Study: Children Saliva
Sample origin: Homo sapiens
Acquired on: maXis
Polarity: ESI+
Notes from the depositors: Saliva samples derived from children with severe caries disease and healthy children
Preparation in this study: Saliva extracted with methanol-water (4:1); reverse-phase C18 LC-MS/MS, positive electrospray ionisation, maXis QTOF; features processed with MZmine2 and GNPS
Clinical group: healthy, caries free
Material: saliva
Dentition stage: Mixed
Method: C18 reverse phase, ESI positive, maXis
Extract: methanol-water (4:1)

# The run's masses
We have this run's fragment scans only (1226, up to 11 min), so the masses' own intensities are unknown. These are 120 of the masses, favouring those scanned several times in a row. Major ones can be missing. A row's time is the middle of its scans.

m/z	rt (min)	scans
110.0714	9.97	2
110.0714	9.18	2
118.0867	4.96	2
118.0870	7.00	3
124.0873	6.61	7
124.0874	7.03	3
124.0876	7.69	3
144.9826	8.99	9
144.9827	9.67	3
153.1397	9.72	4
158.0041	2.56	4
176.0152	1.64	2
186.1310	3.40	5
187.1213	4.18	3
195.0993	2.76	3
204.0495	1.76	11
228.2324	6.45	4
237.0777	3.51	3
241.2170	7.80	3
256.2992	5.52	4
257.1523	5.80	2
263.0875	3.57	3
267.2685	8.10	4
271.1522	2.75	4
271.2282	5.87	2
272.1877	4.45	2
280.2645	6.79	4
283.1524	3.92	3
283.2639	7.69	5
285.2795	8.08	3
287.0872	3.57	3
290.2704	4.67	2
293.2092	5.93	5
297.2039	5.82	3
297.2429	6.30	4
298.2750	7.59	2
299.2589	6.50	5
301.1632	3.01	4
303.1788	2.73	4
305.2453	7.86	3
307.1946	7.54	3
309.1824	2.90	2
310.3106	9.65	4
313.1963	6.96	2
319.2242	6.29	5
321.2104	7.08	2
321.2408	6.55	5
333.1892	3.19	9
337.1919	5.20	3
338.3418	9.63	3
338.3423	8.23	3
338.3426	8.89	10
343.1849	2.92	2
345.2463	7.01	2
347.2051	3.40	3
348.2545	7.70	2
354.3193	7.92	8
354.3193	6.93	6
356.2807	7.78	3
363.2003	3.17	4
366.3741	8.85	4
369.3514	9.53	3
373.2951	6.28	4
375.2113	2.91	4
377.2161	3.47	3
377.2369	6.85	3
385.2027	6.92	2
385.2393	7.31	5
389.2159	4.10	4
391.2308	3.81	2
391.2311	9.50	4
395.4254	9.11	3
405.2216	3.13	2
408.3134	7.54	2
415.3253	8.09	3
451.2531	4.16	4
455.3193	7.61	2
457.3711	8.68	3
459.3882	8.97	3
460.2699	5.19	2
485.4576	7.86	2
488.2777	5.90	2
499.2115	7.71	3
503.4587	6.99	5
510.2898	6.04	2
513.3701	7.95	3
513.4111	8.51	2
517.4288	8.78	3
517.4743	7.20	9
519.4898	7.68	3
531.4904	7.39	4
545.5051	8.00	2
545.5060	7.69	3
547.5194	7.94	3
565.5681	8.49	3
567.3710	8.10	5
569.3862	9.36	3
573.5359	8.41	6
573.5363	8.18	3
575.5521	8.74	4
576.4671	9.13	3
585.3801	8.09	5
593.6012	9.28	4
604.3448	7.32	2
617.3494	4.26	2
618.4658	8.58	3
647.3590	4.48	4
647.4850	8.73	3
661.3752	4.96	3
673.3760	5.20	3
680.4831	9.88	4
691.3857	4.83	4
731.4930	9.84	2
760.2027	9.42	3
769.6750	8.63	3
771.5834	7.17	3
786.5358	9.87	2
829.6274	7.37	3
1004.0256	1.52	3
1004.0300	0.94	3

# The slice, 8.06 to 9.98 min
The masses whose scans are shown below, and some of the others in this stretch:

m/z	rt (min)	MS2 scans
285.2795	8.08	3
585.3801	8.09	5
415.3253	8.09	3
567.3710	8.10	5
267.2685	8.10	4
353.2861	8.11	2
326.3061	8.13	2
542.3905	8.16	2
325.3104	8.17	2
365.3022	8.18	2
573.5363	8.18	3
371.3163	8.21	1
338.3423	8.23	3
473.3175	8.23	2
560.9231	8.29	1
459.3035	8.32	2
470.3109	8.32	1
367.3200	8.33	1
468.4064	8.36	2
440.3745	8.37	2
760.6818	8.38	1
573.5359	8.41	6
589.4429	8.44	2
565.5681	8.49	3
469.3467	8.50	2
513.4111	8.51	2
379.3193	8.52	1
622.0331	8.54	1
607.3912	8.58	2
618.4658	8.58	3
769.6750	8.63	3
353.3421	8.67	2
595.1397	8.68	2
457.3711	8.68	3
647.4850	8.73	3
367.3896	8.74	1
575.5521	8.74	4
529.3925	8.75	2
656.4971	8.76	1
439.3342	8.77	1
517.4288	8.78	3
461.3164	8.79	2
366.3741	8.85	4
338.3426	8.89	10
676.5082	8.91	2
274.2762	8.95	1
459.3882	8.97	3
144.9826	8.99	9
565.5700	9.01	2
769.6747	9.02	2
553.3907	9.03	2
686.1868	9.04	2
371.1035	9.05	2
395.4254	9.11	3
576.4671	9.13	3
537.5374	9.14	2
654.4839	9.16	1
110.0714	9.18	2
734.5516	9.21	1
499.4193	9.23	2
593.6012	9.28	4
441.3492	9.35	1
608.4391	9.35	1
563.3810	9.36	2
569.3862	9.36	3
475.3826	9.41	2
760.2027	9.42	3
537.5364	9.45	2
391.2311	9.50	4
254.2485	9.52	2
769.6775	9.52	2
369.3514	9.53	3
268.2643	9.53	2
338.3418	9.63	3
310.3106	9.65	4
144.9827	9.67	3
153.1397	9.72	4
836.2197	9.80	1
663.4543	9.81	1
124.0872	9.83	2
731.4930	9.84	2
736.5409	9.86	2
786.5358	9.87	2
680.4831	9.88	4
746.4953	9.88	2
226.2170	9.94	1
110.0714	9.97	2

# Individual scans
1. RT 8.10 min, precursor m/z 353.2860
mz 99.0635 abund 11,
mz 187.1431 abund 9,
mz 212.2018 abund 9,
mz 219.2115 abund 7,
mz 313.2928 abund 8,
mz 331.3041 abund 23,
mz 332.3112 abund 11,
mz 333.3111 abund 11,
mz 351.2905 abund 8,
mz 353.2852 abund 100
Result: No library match. No confident formula.

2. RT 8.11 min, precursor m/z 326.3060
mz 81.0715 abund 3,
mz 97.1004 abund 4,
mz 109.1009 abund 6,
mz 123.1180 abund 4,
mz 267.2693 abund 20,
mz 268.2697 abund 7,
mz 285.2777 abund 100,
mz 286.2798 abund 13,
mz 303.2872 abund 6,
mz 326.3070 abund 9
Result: Ion formula C20H40NO2+; adduct and structure open.
Peaks: 97.1004: C7H13+; 109.1009: C8H13+; 267.2693: C18H35O+ loss of C2H5NO; 285.2777: C18H37O2+ loss of C2H3N; 326.3070: precursor

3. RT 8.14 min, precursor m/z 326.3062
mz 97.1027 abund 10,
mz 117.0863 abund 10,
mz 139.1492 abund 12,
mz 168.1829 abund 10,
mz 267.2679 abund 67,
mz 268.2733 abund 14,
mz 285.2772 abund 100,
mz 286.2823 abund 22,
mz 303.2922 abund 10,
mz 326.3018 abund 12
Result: Ion formula C20H40NO2+; adduct and structure open.
Peaks: 267.2679: C18H35O+ loss of C2H5NO; 285.2772: C18H37O2+ loss of C2H3N; 326.3018: precursor

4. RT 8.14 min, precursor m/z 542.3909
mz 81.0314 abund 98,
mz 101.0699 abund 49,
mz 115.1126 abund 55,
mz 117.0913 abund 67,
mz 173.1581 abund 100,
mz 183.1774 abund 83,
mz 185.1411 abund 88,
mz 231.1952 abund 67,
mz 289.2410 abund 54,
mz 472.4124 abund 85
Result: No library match. No confident formula. Low-mass fragments fit 115.1126 C7H15O+, 101.0699 C4H9N2O+.

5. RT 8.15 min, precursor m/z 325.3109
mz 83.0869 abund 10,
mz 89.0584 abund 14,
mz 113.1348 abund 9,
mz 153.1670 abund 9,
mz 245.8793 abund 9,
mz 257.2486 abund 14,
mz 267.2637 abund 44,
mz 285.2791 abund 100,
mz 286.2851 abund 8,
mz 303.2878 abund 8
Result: C21H41O2+; most likely C21H40O2 as [M+H]+. No structure assigned.
Peaks: 257.2486: C16H33O2+ loss of C5H8; 285.2791: C18H37O2+ loss of C3H4
Structure candidates for C21H40O2 [M+H]+, most likely first: Allyl stearate, C=CCOC(=O)CCCCCCCCCCCCCCCCC 20%; [(E,7R,11R)-3,7,11,15-tetramethylhexadec-2-enyl] formate, CC(=CCOC=O)CCCC(C)CCCC(C)CCCC(C)C 5%; cyclopropyl octadecanoate, CCCCCCCCCCCCCCCCCC(=O)OC1CC1 4%; not listed 71%

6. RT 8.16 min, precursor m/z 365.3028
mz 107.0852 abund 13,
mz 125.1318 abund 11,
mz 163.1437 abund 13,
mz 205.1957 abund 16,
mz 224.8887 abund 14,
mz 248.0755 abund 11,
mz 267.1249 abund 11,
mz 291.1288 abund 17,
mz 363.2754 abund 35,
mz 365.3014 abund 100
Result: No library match. No confident formula. Low-mass fragments fit 163.1437 C7H19N2O2+, 125.1318 C9H17+, 107.0852 C8H11+.

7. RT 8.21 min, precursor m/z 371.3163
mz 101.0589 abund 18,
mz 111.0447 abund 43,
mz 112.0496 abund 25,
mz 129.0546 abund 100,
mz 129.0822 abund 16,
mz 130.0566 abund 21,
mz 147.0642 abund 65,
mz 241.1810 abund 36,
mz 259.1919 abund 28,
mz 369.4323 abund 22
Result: Ion formula C22H43O4+; adduct and structure open.
Peaks: 101.0589: C5H9O2+; 111.0447: C6H7O2+; 129.0546: C6H9O3+; 147.0642: C6H11O4+; 241.1810: C14H25O3+; 259.1919: C14H27O4+

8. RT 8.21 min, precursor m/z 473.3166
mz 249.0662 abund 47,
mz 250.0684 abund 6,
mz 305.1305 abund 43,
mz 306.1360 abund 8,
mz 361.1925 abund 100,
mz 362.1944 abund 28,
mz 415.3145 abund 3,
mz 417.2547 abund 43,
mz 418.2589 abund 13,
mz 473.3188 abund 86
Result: C29H46O3P+; most likely C29H45O3P as [M+H]+. No structure assigned.
Peaks: 249.0662: C13H14O3P+; 305.1305: C17H22O3P+; 361.1925: C21H30O3P+; 417.2547: C25H38O3P+ loss of C4H8; 473.3188: precursor
Structure candidates for C29H45O3P [M+H]+, most likely first: CC(C)(C)c1ccc(OP(C)(=O)Oc2ccc(C(C)(C)C)cc2C(C)(C)C)c(C(C)(C)C)c1 25%; bis(2,4-ditert-butylphenyl) methyl phosphite, COP(Oc1ccc(C(C)(C)C)cc1C(C)(C)C)Oc1ccc(C(C)(C)C)cc1C(C)(C)C 14%; Cc1cc(C(C)(C)C)c(OP(O)Oc2ccc(C(C)(C)C)cc2C(C)(C)C)c(C(C)(C)C)c1 11%; not listed 50%

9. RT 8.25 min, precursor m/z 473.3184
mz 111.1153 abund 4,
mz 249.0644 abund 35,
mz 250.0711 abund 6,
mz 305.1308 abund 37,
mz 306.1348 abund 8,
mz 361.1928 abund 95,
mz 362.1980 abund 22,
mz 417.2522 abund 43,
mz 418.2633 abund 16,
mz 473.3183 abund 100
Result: C29H46O3P+; most likely C29H45O3P as [M+H]+. No structure assigned.
Peaks: 305.1308: C17H22O3P+; 361.1928: C21H30O3P+; 417.2522: C25H38O3P+ loss of C4H8; 418.2633: C25H39O3P+•; 473.3183: precursor
Structure candidates for C29H45O3P [M+H]+, most likely first: CC(C)(C)c1ccc(OP(C)(=O)Oc2ccc(C(C)(C)C)cc2C(C)(C)C)c(C(C)(C)C)c1 25%; bis(2,4-ditert-butylphenyl) methyl phosphite, COP(Oc1ccc(C(C)(C)C)cc1C(C)(C)C)Oc1ccc(C(C)(C)C)cc1C(C)(C)C 14%; Cc1cc(C(C)(C)C)c(OP(O)Oc2ccc(C(C)(C)C)cc2C(C)(C)C)c(C(C)(C)C)c1 11%; not listed 50%

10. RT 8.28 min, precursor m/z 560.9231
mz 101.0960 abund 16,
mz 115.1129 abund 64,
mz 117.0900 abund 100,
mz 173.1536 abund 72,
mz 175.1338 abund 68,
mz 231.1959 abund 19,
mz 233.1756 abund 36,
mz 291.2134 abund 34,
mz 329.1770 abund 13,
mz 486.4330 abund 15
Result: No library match. No confident formula.

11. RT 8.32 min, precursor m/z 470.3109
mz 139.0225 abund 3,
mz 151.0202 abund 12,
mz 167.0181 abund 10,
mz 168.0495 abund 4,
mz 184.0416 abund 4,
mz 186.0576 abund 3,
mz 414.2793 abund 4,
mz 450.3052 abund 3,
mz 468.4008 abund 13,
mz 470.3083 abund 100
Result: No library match. No confident formula. Losses from the precursor: HF to 450.3052.

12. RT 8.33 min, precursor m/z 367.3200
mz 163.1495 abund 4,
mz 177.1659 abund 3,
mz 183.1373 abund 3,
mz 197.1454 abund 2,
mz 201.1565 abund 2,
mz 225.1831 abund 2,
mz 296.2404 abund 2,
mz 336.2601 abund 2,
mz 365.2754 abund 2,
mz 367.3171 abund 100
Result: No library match. No confident formula.

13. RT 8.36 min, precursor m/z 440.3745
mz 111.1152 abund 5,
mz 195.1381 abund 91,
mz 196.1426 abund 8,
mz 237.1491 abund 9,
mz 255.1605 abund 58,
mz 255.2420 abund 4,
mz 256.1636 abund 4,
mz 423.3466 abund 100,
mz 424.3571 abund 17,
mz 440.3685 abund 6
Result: Ion formula C26H50NO4+; adduct and structure open.
Peaks: 195.1381: C12H19O2+; 237.1491: C14H21O3+; 255.1605: C14H23O4+; 423.3466: C26H47O4+ loss of NH3; 440.3685: precursor

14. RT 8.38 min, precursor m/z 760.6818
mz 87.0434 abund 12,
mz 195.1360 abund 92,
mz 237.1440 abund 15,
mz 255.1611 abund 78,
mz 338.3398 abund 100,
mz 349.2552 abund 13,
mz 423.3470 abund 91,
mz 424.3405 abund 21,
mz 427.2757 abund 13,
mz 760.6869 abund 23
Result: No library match. No confident formula. Low-mass fragments fit 87.0434 C4H7O2+.

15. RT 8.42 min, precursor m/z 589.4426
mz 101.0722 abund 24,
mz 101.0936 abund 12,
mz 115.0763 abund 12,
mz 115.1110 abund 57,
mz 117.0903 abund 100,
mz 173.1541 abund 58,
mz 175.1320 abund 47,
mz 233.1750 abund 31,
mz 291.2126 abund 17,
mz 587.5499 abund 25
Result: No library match. Ranked ion formulas (unconfirmed): C31H61N2O8+, score 0.14. Low-mass fragments fit 173.1541 C10H21O2+, 115.0763 C6H11O2+.

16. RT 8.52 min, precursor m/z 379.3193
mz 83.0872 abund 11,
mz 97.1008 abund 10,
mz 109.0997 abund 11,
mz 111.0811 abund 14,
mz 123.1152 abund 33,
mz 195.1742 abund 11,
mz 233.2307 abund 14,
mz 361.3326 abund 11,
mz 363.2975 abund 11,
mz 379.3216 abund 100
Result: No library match. No confident formula. Low-mass fragments fit 111.0811 C7H11O+, 97.1008 C7H13+.

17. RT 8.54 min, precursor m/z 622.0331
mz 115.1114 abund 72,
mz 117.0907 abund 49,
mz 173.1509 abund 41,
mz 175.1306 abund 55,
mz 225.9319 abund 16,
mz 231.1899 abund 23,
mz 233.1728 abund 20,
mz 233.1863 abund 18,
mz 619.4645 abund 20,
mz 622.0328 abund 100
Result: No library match. No confident formula.

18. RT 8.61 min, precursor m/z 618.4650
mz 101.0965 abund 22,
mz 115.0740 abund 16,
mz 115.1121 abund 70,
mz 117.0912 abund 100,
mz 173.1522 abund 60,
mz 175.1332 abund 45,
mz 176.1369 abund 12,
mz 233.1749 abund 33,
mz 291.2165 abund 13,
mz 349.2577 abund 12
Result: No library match. No confident formula. Low-mass fragments fit 115.1121 C7H15O+, 101.0965 C6H13O+.

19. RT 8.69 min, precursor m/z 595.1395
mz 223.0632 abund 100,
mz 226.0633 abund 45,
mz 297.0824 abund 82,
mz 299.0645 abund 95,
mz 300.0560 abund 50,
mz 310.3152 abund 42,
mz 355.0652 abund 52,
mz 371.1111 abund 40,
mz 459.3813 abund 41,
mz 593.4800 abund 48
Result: Likely siloxane background ion. A better scan would help confirm this.

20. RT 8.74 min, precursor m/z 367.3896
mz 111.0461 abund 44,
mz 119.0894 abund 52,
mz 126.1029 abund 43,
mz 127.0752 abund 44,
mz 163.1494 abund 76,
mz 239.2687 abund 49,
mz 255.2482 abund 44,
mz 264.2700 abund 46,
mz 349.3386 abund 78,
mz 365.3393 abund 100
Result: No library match. No confident formula.

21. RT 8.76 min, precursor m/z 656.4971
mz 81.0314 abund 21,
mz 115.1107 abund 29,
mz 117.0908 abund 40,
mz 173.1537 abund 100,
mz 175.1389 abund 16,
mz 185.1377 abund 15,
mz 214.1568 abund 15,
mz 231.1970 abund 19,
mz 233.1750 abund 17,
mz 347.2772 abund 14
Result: C33H70NO11+; most likely C33H66O11 as [M+NH4]+. No structure assigned.
Peaks: 115.1107: C7H15O+; 117.0908: C6H13O2+; 173.1537: C10H21O2+; 231.1970: C16H25N+•; 233.1750: C12H25O4+; 347.2772: C19H39O5+

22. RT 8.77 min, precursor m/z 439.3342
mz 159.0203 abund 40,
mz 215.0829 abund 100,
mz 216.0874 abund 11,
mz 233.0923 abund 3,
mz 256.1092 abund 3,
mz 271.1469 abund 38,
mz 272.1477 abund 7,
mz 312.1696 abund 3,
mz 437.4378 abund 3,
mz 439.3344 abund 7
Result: C26H48O3P+; most likely C26H47O3P as [M+H]+. No structure assigned.
Peaks: 159.0203: C6H8O3P+; 215.0829: C10H16O3P+; 271.1469: C14H24O3P+; 439.3344: precursor
Structure candidates for C26H47O3P [M+H]+, most likely first: (2,4-ditert-butylphenyl) dodecyl hydrogen phosphite, CCCCCCCCCCCCOP(O)Oc1ccc(C(C)(C)C)cc1C(C)(C)C 46%; [dodecoxy(octoxy)phosphoryl]benzene, CCCCCCCCCCCCOP(=O)(OCCCCCCCC)c1ccccc1 4%; not listed 50%

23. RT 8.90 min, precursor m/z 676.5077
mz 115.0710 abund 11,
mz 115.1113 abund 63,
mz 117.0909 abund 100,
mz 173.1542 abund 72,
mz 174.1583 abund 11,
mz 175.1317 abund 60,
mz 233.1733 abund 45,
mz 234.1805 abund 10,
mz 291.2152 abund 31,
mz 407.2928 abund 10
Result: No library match. No confident formula. Low-mass fragments fit 173.1542 C10H21O2+.

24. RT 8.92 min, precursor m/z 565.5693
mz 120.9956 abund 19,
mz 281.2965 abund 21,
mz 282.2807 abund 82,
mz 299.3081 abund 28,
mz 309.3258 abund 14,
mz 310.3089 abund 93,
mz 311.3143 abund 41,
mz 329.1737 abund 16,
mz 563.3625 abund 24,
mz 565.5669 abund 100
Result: [M+H]+ of C36H72N2O2; a weak lead is N-[2-(hexadecanoylamino)ethyl]octadecanamide, CCCCCCCCCCCCCCCCCC(=O)NCCNC(=O)CCCCCCCCCCCCCCC or something close to it. A better scan would help confirm this.
Peaks: 281.2965: C18H37N2+; 282.2807: C18H36NO+; 309.3258: C20H41N2+; 310.3089: C20H40NO+; 565.5669: precursor

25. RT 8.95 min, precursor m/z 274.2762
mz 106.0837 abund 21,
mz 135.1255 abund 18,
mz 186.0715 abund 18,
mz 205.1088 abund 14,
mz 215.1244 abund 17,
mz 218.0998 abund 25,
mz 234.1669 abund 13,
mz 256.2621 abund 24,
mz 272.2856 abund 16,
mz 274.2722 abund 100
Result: Tentative composition C16H36NO2+. A better scan would help confirm this. Some main peaks are unassigned, so the spectrum may be mixed.

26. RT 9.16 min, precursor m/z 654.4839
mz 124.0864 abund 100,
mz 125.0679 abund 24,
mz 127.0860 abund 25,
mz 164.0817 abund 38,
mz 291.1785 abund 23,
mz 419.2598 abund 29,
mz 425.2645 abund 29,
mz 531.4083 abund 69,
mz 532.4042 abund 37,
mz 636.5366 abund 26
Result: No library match. No confident formula. Low-mass fragments fit 124.0864 C6H10N3+.

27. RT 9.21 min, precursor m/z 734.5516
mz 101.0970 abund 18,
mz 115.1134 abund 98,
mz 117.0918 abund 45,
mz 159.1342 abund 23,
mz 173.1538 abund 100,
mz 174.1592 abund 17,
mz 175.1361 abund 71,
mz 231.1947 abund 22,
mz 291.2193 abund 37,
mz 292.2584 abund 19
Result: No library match. No confident formula. Low-mass fragments fit 117.0918 C6H13O2+, 101.0970 C6H13O+.

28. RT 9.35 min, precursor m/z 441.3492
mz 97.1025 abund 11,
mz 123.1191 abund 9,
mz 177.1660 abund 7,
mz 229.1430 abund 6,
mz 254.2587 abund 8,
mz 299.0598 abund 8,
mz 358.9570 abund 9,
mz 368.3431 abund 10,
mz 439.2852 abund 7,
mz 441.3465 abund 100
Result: Tentative composition C24H51NaO3P+. This ion alone may not settle the call.

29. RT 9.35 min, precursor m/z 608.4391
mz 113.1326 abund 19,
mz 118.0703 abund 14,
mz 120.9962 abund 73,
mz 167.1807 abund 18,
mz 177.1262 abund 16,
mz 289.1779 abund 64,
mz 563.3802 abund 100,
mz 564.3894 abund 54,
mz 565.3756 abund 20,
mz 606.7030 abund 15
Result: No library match. No confident formula. Losses from the precursor: C2H7N to 563.3802. Low-mass fragments fit 113.1326 C8H17+.

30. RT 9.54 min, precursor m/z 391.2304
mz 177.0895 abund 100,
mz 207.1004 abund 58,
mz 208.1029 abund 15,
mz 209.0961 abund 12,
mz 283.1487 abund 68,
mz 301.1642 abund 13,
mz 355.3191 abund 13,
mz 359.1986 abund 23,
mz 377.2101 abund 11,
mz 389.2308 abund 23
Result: [M+H]+ of C15H30N6O6. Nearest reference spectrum Hexa(methoxymethyl)melamine, C(OC)N(COC)c1nc(N(COC)COC)nc(N(COC)COC)n1; the fit is partial, so an isomer is as likely.
Peaks: 177.0895: C9H11N3O+•; 301.1642: C13H23N3O5+•

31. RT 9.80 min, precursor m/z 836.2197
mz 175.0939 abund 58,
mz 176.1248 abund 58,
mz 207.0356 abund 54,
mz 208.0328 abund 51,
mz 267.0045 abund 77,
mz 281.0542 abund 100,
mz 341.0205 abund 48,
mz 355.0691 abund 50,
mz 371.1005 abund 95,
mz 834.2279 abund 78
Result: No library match. No confident formula.

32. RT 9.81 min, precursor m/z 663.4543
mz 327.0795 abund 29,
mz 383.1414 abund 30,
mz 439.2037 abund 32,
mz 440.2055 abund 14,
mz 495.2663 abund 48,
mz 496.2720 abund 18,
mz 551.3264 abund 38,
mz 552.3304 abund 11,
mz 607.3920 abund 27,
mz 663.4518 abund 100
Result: Putatively Tris(2,4-di-tert-butylphenyl)phosphate (C42H63O4P, [M+H]+): CC(C)(C)c1ccc(OP(=O)(Oc2ccc(C(C)(C)C)cc2C(C)(C)C)Oc2ccc(C(C)(C)C)cc2C(C)(C)C)c(C(C)(C)C)c1 A positional isomer or stereoisomer could give the same spectrum.
Peaks: 383.1414: C22H24O4P+; 439.2037: C26H32O4P+; 495.2663: C30H40O4P+; 551.3264: C34H48O4P+; 607.3920: C38H56O4P+ loss of C4H8; 663.4518: precursor

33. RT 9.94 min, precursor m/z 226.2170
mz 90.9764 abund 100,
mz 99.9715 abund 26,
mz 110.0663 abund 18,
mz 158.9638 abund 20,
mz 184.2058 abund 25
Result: Tentative composition C14H28NO+. Some main peaks are unassigned, so the spectrum may be mixed.

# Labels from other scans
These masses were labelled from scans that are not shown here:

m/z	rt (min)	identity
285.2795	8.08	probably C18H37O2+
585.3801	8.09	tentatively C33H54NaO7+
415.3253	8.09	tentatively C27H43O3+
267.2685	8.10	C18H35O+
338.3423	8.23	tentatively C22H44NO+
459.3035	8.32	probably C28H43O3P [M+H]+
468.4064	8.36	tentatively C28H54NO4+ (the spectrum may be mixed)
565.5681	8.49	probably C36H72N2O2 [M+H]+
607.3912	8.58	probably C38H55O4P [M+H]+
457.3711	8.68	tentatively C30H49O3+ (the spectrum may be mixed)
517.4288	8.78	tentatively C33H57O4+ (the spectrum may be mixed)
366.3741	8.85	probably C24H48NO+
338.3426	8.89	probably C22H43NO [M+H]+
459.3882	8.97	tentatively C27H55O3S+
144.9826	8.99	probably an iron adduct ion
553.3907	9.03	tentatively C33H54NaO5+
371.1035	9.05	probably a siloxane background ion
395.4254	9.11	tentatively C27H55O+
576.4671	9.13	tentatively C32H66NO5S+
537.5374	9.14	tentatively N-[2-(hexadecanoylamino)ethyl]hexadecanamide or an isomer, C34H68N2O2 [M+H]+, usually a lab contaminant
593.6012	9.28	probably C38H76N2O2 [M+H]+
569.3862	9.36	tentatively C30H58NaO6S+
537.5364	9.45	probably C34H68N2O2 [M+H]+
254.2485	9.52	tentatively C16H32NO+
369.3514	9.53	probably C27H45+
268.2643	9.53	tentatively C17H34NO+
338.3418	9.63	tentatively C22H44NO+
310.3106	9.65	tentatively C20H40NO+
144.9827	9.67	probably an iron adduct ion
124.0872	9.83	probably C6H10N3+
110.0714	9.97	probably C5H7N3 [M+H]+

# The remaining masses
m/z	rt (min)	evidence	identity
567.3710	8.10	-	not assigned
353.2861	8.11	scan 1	not assigned
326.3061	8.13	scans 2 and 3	C20H40NO2+
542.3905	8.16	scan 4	not assigned
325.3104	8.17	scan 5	probably C21H40O2 [M+H]+
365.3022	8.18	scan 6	not assigned
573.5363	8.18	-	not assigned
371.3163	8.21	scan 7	C22H43O4+
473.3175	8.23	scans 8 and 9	probably C29H45O3P [M+H]+
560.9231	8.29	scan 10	not assigned
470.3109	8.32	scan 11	not assigned
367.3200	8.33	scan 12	not assigned
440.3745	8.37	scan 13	C26H50NO4+
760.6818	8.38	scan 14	not assigned
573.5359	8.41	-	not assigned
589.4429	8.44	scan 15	not assigned
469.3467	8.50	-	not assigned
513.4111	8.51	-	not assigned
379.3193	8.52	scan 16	not assigned
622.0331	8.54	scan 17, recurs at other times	not assigned (perhaps background, or a peak's tail)
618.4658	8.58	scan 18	not assigned
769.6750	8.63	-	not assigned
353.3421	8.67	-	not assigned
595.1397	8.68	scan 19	probably a siloxane background ion
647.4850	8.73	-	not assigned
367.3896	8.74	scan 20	not assigned
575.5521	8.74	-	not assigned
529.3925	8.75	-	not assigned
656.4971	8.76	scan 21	probably C33H66O11 [M+NH4]+
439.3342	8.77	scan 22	probably C26H47O3P [M+H]+
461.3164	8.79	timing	probably [M+Na]+ of the molecule that gives 439.3342 (C26H47O3P)
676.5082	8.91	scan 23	not assigned
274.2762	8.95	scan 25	tentatively C16H36NO2+ (the spectrum may be mixed)
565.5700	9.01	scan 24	tentatively N-[2-(hexadecanoylamino)ethyl]octadecanamide or an isomer, C36H72N2O2 [M+H]+, usually a lab contaminant
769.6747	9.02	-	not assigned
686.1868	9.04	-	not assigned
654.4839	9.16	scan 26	not assigned
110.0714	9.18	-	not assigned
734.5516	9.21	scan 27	not assigned
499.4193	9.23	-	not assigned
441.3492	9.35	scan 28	tentatively C24H51NaO3P+
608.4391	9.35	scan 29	not assigned
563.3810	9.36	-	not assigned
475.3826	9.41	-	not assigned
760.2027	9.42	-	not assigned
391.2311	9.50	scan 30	tentatively Hexa(methoxymethyl)melamine or an isomer, C15H30N6O6 [M+H]+, usually a lab contaminant
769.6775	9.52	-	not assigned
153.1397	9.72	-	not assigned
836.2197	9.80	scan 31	not assigned
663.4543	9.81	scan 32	putatively Tris(2,4-di-tert-butylphenyl)phosphate, C42H63O4P [M+H]+, usually a lab contaminant
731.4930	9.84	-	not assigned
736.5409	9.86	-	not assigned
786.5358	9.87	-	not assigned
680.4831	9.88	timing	probably [M+NH4]+ of the molecule that gives 663.4543 (putatively Tris(2,4-di-tert-butylphenyl)phosphate), usually a lab contaminant
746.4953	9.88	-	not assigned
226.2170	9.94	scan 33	tentatively C14H28NO+ (the spectrum may be mixed)

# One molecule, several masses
- At 8.77 min, 2 masses probably come from one molecule, C26H47O3P: 439.3342 [M+H]+ and 461.3164 [M+Na]+.
- At 9.81 min, 2 masses probably come from one molecule, putatively Tris(2,4-di-tert-butylphenyl)phosphate (C42H63O4P), usually a lab contaminant: 663.4543 [M+H]+ and 680.4831 [M+NH4]+.